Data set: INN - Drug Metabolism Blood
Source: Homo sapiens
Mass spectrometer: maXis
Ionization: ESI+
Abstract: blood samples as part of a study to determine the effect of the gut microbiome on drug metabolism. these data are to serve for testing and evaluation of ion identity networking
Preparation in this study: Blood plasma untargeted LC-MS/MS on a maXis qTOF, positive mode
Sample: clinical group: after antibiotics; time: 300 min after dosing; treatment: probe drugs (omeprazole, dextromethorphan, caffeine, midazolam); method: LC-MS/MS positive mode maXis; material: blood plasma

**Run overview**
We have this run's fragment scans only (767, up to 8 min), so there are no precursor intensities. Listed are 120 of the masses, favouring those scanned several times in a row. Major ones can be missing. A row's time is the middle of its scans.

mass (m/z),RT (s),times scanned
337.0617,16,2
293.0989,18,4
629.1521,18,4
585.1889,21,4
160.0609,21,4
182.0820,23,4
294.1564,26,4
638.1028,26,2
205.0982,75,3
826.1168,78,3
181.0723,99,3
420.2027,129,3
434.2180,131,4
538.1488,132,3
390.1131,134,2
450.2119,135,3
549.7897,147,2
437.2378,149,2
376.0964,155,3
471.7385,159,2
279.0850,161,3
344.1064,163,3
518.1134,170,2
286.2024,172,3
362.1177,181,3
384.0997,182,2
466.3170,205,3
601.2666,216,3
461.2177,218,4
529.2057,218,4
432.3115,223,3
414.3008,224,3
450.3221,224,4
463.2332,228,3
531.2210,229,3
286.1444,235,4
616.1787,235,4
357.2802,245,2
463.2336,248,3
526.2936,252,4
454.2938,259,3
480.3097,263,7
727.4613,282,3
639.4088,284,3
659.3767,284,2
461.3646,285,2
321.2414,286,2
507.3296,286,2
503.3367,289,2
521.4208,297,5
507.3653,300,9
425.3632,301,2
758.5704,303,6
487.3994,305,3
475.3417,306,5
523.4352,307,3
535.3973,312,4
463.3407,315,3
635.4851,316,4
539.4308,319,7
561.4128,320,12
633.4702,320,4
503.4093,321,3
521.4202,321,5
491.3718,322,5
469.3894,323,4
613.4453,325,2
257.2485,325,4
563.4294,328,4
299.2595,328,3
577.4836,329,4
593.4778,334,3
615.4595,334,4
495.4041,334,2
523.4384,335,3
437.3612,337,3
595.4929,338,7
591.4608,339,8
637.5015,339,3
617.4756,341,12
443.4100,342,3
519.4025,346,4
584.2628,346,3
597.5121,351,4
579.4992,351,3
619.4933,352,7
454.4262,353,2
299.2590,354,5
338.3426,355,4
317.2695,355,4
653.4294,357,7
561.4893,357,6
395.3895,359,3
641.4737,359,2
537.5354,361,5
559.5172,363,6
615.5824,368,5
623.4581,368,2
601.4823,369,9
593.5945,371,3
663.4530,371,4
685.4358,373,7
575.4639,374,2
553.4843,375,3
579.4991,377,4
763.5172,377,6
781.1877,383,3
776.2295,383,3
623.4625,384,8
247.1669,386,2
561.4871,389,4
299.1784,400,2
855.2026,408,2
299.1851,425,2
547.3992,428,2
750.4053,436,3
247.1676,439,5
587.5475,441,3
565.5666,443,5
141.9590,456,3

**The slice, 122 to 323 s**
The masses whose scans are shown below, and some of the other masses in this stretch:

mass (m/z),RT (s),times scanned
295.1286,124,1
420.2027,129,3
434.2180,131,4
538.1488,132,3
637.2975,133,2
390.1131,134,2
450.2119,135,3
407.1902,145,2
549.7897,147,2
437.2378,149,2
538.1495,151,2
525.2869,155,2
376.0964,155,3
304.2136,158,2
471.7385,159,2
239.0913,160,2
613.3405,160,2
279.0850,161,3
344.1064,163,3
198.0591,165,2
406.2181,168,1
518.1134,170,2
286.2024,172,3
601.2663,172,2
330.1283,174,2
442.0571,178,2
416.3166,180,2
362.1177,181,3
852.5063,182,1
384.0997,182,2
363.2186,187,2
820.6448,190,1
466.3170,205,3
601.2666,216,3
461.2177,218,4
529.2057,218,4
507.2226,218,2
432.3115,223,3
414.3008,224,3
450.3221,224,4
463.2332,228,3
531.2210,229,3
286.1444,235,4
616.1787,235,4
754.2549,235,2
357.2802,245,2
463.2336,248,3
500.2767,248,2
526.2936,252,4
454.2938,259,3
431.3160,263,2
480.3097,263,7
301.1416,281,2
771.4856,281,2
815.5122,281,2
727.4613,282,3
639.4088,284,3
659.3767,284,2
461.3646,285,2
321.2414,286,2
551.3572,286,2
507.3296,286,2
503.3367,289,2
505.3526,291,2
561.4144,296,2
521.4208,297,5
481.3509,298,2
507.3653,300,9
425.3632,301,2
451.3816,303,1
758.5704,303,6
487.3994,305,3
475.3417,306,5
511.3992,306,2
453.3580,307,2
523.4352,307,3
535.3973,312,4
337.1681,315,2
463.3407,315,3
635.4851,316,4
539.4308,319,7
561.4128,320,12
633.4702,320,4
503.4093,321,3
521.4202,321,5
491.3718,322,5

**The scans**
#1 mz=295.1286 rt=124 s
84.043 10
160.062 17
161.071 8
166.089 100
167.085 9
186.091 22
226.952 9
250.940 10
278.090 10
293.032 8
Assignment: Composition C14H19N2O5+; not identified further. Much of the strong signal is not assigned to this ion.

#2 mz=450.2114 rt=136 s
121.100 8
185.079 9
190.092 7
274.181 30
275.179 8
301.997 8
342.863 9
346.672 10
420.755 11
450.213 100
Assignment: Ion formula probably C23H32NO8+. This scan alone may not settle the call.

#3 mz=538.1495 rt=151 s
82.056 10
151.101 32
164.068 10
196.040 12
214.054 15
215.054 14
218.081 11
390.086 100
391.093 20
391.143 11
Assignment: Tentatively COc1ccc2nc(S(=O)Cc3ncc(COC4OC(C(=O)O)C(O)C(O)C4O)c(OC)c3C)[nH]c2c1 or a related isomer (C23H27N3O10S, [M+H]+).
Peak assignments:
  214.054 C9H12NO3S+
  215.054 C13H11OS+
  218.081 C12H12NO3+
  390.086 C15H20NO9S+
  391.093 C21H15N2O6+
Candidates for C23H27N3O10S [M+H]+, with the chance of each:
  0.18 COc1ccc2nc(S(=O)Cc3ncc(COC4OC(C(=O)O)C(O)C(O)C4O)c(OC)c3C)[nH]c2c1
  0.08 COc1ccc2nc(S(=O)Cc3ncc(C(=O)OC4OC(CO)C(O)C(O)C4O)c(OC)c3C)[nH]c2c1 (in silico)
  0.74 other

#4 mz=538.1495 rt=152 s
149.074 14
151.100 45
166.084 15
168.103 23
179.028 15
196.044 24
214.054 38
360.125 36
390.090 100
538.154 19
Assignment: Likely COc1ccc2nc(S(=O)Cc3ncc(COC4OC(C(=O)O)C(O)C(O)C4O)c(OC)c3C)[nH]c2c1 or a close isomer (C23H27N3O10S, [M+H]+). Likely class: Benzimidazoles.
Peak assignments:
  149.074 C5H13N2OS+
  151.100 C9H13NO+•
  168.103 C9H14NO2+
  179.028 C8H7N2OS+
  196.044 C9H10NO2S+
  214.054 C9H12NO3S+
  390.090 C21H16N3O3S+
  538.154 C23H28N3O10S+ (precursor)
Candidates for C23H27N3O10S [M+H]+, with the chance of each:
  0.43 COc1ccc2nc(S(=O)Cc3ncc(COC4OC(C(=O)O)C(O)C(O)C4O)c(OC)c3C)[nH]c2c1
  0.03 COc1ccc2nc(S(=O)Cc3ncc(CO)c(OC)c3C)n(C3OC(C(=O)O)C(O)C(O)C3O)c2c1 (in silico)
  0.54 other

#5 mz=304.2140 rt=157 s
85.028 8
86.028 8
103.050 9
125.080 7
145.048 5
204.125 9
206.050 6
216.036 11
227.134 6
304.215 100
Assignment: Composition C15H30NO5+; not identified further. This scan alone may not settle the call.

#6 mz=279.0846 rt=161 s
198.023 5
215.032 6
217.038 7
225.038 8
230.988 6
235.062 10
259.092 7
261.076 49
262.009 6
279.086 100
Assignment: Ion formula probably C12H16NaO6+. This scan alone may not settle the call.

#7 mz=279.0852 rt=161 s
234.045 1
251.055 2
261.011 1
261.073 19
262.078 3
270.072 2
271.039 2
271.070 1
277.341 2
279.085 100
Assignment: Ion formula probably C12H16NaO6+.
Peak assignments:
  261.073 C12H14NaO5+ loss of H2O
  279.085 C12H16NaO6+ (precursor)

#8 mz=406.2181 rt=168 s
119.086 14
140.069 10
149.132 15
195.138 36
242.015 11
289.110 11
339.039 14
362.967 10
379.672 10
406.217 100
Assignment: Fragments with one fitting formula: 119.086 C9H11+. Formula: undetermined. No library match.

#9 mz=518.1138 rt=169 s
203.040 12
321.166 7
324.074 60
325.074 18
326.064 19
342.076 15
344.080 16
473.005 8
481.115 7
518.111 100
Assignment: Likely formula C24H21ClFN3O7 ([M+H]+, ion C24H22ClFN3O7+). Likely class: Benzodiazepines.
Peak assignments:
  321.166 C22H22FO+
  324.074 C14H15ClN3O4+
  518.111 C24H22ClFN3O7+ (precursor)
Candidates for C24H21ClFN3O7 [M+H]+, with the chance of each:
  0.38 1-hydroxymidazolam beta-glucuronide, O=C(O)C1OC(OCc2ncc3n2-c2ccc(Cl)cc2C(c2ccccc2F)=NC3)C(O)C(O)C1O
  0.20 4-hydroxymidazolam beta-glucuronide, Cc1ncc2n1-c1ccc(Cl)cc1C(c1ccccc1F)=NC2OC1OC(C(=O)O)C(O)C(O)C1O
  0.11 O=C(O)C1OC(OCc2cnc3n2-c2ccc(Cl)cc2C(c2ccccc2F)=NC3)C(O)C(O)C1O
  0.31 other

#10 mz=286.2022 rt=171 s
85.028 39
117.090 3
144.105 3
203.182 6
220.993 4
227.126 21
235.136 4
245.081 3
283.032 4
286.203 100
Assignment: Composition C15H28NO4+; not identified further. Likely class: Fatty Acyls. This scan alone may not settle the call.
Peak assignments:
  85.028 C4H5O2+
  117.090 C6H13O2+
  286.203 C15H28NO4+ (precursor)

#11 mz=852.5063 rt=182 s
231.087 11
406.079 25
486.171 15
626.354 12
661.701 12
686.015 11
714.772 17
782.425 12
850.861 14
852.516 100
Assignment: Formula: undetermined. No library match.

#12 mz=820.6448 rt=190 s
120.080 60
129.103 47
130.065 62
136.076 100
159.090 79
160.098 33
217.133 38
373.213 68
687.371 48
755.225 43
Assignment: Fragments with one fitting formula: 160.098 C7H14NO3+, 130.065 C9H8N+. Formula: undetermined. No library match.

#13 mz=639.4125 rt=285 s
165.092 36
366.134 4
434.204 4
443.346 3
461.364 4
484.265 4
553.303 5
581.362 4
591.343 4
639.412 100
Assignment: Ion formula probably C35H59O10+.
Peak assignments:
  165.092 C10H13O2+
  461.364 C29H49O4+
  553.303 C29H45O10+ loss of C6H14
  639.412 C35H59O10+ (precursor)

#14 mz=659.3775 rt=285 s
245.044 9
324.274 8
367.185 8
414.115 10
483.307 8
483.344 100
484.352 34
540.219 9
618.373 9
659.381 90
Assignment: Ion formula probably C35H56NaO10+.
Peak assignments:
  483.307 C28H44NaO5+
  483.344 C29H48NaO4+
  484.352 C29H49NaO4+•
  659.381 C35H56NaO10+ (precursor)

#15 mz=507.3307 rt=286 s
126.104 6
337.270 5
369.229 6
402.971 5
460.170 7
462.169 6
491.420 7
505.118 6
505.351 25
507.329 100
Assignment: Formula: undetermined. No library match.

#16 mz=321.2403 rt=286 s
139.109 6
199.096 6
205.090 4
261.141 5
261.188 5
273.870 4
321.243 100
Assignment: Composition C18H34NaO3+; not identified further. This ion alone may not settle the call.

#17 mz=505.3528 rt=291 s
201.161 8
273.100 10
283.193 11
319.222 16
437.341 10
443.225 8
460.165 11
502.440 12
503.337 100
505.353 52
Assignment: Ion formula probably C28H50NaO6+. This scan alone may not settle the call.

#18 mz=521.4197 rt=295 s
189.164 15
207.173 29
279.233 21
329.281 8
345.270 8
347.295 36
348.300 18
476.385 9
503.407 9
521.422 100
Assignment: Ion formula probably C32H57O5+. This scan alone may not settle the call.

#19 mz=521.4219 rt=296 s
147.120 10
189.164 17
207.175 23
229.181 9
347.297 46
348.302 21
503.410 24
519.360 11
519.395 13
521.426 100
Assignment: Neutral losses: H2O to 503.410. Tentative formulas, best first: C32H57O5+, score 0.93. Under C32H57O5+: assigned ions: 503.410 C32H55O4+, 347.297 C23H39O2+, 229.181 C13H25O3+, 207.175 C14H23O+, 189.164 C14H21+. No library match.

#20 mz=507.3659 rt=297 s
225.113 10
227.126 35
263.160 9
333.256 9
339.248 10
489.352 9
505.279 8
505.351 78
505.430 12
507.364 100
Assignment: Ion formula probably C28H52NaO6+. This scan alone may not settle the call.

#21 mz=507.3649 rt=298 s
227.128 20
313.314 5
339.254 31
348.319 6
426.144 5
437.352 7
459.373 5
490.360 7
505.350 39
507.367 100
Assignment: Ion formula probably C28H52NaO6+. This scan alone may not settle the call.

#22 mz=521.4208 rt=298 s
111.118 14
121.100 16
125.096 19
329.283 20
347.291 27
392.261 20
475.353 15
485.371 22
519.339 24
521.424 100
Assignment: Ion formula probably C32H57O5+.

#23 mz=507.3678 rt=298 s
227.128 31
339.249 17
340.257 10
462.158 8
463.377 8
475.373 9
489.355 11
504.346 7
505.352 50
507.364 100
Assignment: Ion formula probably C28H52NaO6+. This scan alone may not settle the call.

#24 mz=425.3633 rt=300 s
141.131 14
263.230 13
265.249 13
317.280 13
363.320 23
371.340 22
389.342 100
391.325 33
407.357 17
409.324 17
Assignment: Composition C26H49O4+; not identified further. Much of the strong signal is not assigned to this ion.

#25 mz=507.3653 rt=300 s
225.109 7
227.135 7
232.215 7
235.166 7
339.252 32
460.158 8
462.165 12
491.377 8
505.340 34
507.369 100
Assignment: Ion formula probably C28H52NaO6+. This scan alone may not settle the call.

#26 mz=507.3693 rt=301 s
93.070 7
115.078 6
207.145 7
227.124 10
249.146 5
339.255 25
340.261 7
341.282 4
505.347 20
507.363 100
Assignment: Ion formula probably C28H52NaO6+. This scan alone may not settle the call.

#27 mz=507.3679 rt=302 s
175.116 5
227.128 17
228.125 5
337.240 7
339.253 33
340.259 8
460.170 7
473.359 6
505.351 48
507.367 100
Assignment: Ion formula probably C28H52NaO6+. This scan alone may not settle the call.

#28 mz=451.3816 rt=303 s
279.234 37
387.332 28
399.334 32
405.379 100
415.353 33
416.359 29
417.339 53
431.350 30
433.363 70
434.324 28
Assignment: Ion formula probably C28H51O4+. This scan alone may not settle the call.

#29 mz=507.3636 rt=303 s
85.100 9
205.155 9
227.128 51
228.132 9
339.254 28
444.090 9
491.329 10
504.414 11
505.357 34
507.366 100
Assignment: Ion formula probably C28H52NaO6+. This scan alone may not settle the call.

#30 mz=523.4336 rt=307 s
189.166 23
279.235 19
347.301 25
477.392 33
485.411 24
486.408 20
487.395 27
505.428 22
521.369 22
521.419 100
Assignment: Neutral losses: C2H6O to 477.392. Formula: undetermined. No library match.

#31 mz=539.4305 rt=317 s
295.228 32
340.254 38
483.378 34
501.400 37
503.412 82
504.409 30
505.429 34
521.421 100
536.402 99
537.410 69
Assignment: Ion formula probably C32H59O6+. This scan alone may not settle the call.

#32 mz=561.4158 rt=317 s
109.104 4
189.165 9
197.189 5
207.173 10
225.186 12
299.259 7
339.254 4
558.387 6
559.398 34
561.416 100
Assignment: Ion formula probably C34H57O6+.

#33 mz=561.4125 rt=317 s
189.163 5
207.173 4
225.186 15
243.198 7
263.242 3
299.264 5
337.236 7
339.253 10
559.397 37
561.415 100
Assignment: Ion formula probably C32H58NaO6+. This scan alone may not settle the call.

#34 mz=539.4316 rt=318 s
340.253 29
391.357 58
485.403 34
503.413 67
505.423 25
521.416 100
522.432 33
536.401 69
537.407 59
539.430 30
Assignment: Ion formula probably C32H59O6+. Much of the strong signal is not assigned to this ion.

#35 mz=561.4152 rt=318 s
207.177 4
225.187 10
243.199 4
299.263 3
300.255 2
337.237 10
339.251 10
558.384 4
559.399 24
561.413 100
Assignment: Ion formula probably C32H58NaO6+. This scan alone may not settle the call.

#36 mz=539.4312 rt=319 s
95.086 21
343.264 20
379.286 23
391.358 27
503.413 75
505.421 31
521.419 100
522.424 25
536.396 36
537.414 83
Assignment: Ion formula probably C32H59O6+. This scan alone may not settle the call.

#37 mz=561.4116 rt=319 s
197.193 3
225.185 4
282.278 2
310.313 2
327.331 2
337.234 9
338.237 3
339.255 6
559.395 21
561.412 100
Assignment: Ion formula probably C32H58NaO6+. This scan alone may not settle the call.

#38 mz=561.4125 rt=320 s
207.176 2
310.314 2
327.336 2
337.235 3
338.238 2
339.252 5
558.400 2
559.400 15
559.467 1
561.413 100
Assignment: Ion formula probably C32H58NaO6+. This scan alone may not settle the call.

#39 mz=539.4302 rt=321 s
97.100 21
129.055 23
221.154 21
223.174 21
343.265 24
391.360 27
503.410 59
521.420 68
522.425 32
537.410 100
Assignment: Ion formula probably C32H59O6+.

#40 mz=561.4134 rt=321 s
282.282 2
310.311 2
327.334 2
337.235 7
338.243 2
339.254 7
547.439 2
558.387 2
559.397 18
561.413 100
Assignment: Ion formula probably C32H58NaO6+. This scan alone may not settle the call.

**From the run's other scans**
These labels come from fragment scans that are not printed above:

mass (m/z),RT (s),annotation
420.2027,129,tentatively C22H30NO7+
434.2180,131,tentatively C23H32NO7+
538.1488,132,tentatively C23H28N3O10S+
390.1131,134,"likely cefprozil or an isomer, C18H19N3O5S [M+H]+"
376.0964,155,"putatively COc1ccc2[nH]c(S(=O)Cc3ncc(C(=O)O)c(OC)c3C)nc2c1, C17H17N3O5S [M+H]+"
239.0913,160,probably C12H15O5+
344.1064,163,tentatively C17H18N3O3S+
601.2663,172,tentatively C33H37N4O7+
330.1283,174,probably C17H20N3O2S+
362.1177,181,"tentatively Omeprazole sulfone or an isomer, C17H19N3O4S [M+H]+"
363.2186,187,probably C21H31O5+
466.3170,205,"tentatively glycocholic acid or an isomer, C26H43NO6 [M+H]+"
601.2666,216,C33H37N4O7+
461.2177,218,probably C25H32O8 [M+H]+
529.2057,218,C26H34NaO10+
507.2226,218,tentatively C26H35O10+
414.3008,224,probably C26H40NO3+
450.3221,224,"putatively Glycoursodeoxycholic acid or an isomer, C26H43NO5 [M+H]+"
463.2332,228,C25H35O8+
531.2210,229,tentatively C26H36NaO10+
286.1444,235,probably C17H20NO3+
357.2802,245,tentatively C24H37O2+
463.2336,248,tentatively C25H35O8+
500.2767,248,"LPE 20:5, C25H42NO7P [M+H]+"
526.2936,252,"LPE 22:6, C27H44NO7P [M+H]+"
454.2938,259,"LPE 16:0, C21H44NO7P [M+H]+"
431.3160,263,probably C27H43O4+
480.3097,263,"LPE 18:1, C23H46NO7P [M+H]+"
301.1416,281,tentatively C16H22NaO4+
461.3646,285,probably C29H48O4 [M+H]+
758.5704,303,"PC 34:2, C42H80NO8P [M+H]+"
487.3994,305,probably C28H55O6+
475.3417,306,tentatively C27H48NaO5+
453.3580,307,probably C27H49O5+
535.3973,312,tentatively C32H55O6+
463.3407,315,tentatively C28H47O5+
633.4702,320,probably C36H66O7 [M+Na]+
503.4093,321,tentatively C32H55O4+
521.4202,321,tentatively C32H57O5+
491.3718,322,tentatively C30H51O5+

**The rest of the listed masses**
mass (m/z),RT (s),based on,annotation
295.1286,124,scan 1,probably C14H19N2O5+ (the spectrum may be mixed)
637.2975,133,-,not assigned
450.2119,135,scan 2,tentatively C23H32NO8+
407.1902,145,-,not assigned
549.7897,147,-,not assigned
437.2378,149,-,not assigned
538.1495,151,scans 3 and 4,"likely COc1ccc2nc(S(=O)Cc3ncc(COC4OC(C(=O)O)C(O)C(O)C4O)c(OC)c3C)[nH]c2c1 or an isomer, C23H27N3O10S [M+H]+"
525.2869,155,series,"probably a PEG-type polymer or detergent, one of a series 44.026 Da apart in neutral mass"
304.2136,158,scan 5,probably C15H30NO5+
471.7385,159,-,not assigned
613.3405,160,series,"probably a PEG-type polymer or detergent, one of a series 44.026 Da apart in neutral mass"
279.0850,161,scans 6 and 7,tentatively C12H16NaO6+
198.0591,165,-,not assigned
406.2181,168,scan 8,not assigned
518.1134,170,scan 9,probably C24H21ClFN3O7 [M+H]+
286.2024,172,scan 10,probably C15H28NO4+
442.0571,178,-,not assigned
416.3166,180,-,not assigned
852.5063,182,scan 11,not assigned
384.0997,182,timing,probably [M+Na]+ of the molecule that gives 362.1177 (tentatively Omeprazole sulfone or an isomer)
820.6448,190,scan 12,not assigned
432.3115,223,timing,probably [M+H-H2O]+ of the molecule that gives 450.3221 (putatively Glycoursodeoxycholic acid or an isomer)
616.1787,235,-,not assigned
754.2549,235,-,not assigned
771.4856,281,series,"probably a PEG-type polymer or detergent, one of a series 44.026 Da apart in neutral mass"
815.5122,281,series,"probably a PEG-type polymer or detergent, one of a series 44.026 Da apart in neutral mass"
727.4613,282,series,"probably a PEG-type polymer or detergent, one of a series 44.026 Da apart in neutral mass"
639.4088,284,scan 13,"tentatively C35H59O10+, in a PEG-type series, so probably a contaminant"
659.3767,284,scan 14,tentatively C35H56NaO10+
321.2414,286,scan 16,probably C18H34NaO3+
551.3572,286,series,"probably a PEG-type polymer or detergent, one of a series 44.026 Da apart in neutral mass"
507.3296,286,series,"probably a PEG-type polymer or detergent, one of a series 44.026 Da apart in neutral mass"
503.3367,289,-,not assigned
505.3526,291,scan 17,tentatively C28H50NaO6+
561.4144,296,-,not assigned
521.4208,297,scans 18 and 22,tentatively C32H57O5+
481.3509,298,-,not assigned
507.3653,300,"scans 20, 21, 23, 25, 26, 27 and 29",tentatively C28H52NaO6+
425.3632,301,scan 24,probably C26H49O4+ (the spectrum may be mixed)
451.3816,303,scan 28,tentatively C28H51O4+
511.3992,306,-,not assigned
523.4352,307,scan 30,not assigned
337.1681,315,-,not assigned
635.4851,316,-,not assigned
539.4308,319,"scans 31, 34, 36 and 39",tentatively C32H59O6+
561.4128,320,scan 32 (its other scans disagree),tentatively C34H57O6+

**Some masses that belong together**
- At 181 s, 2 masses probably come from one molecule, tentatively Omeprazole sulfone or an isomer (C17H19N3O4S): 362.1177 [M+H]+ and 384.0997 [M+Na]+.
- At 224 s, 2 masses probably come from one molecule, putatively Glycoursodeoxycholic acid or an isomer (C26H43NO5): 450.3221 [M+H]+ and 432.3115 [M+H-H2O]+.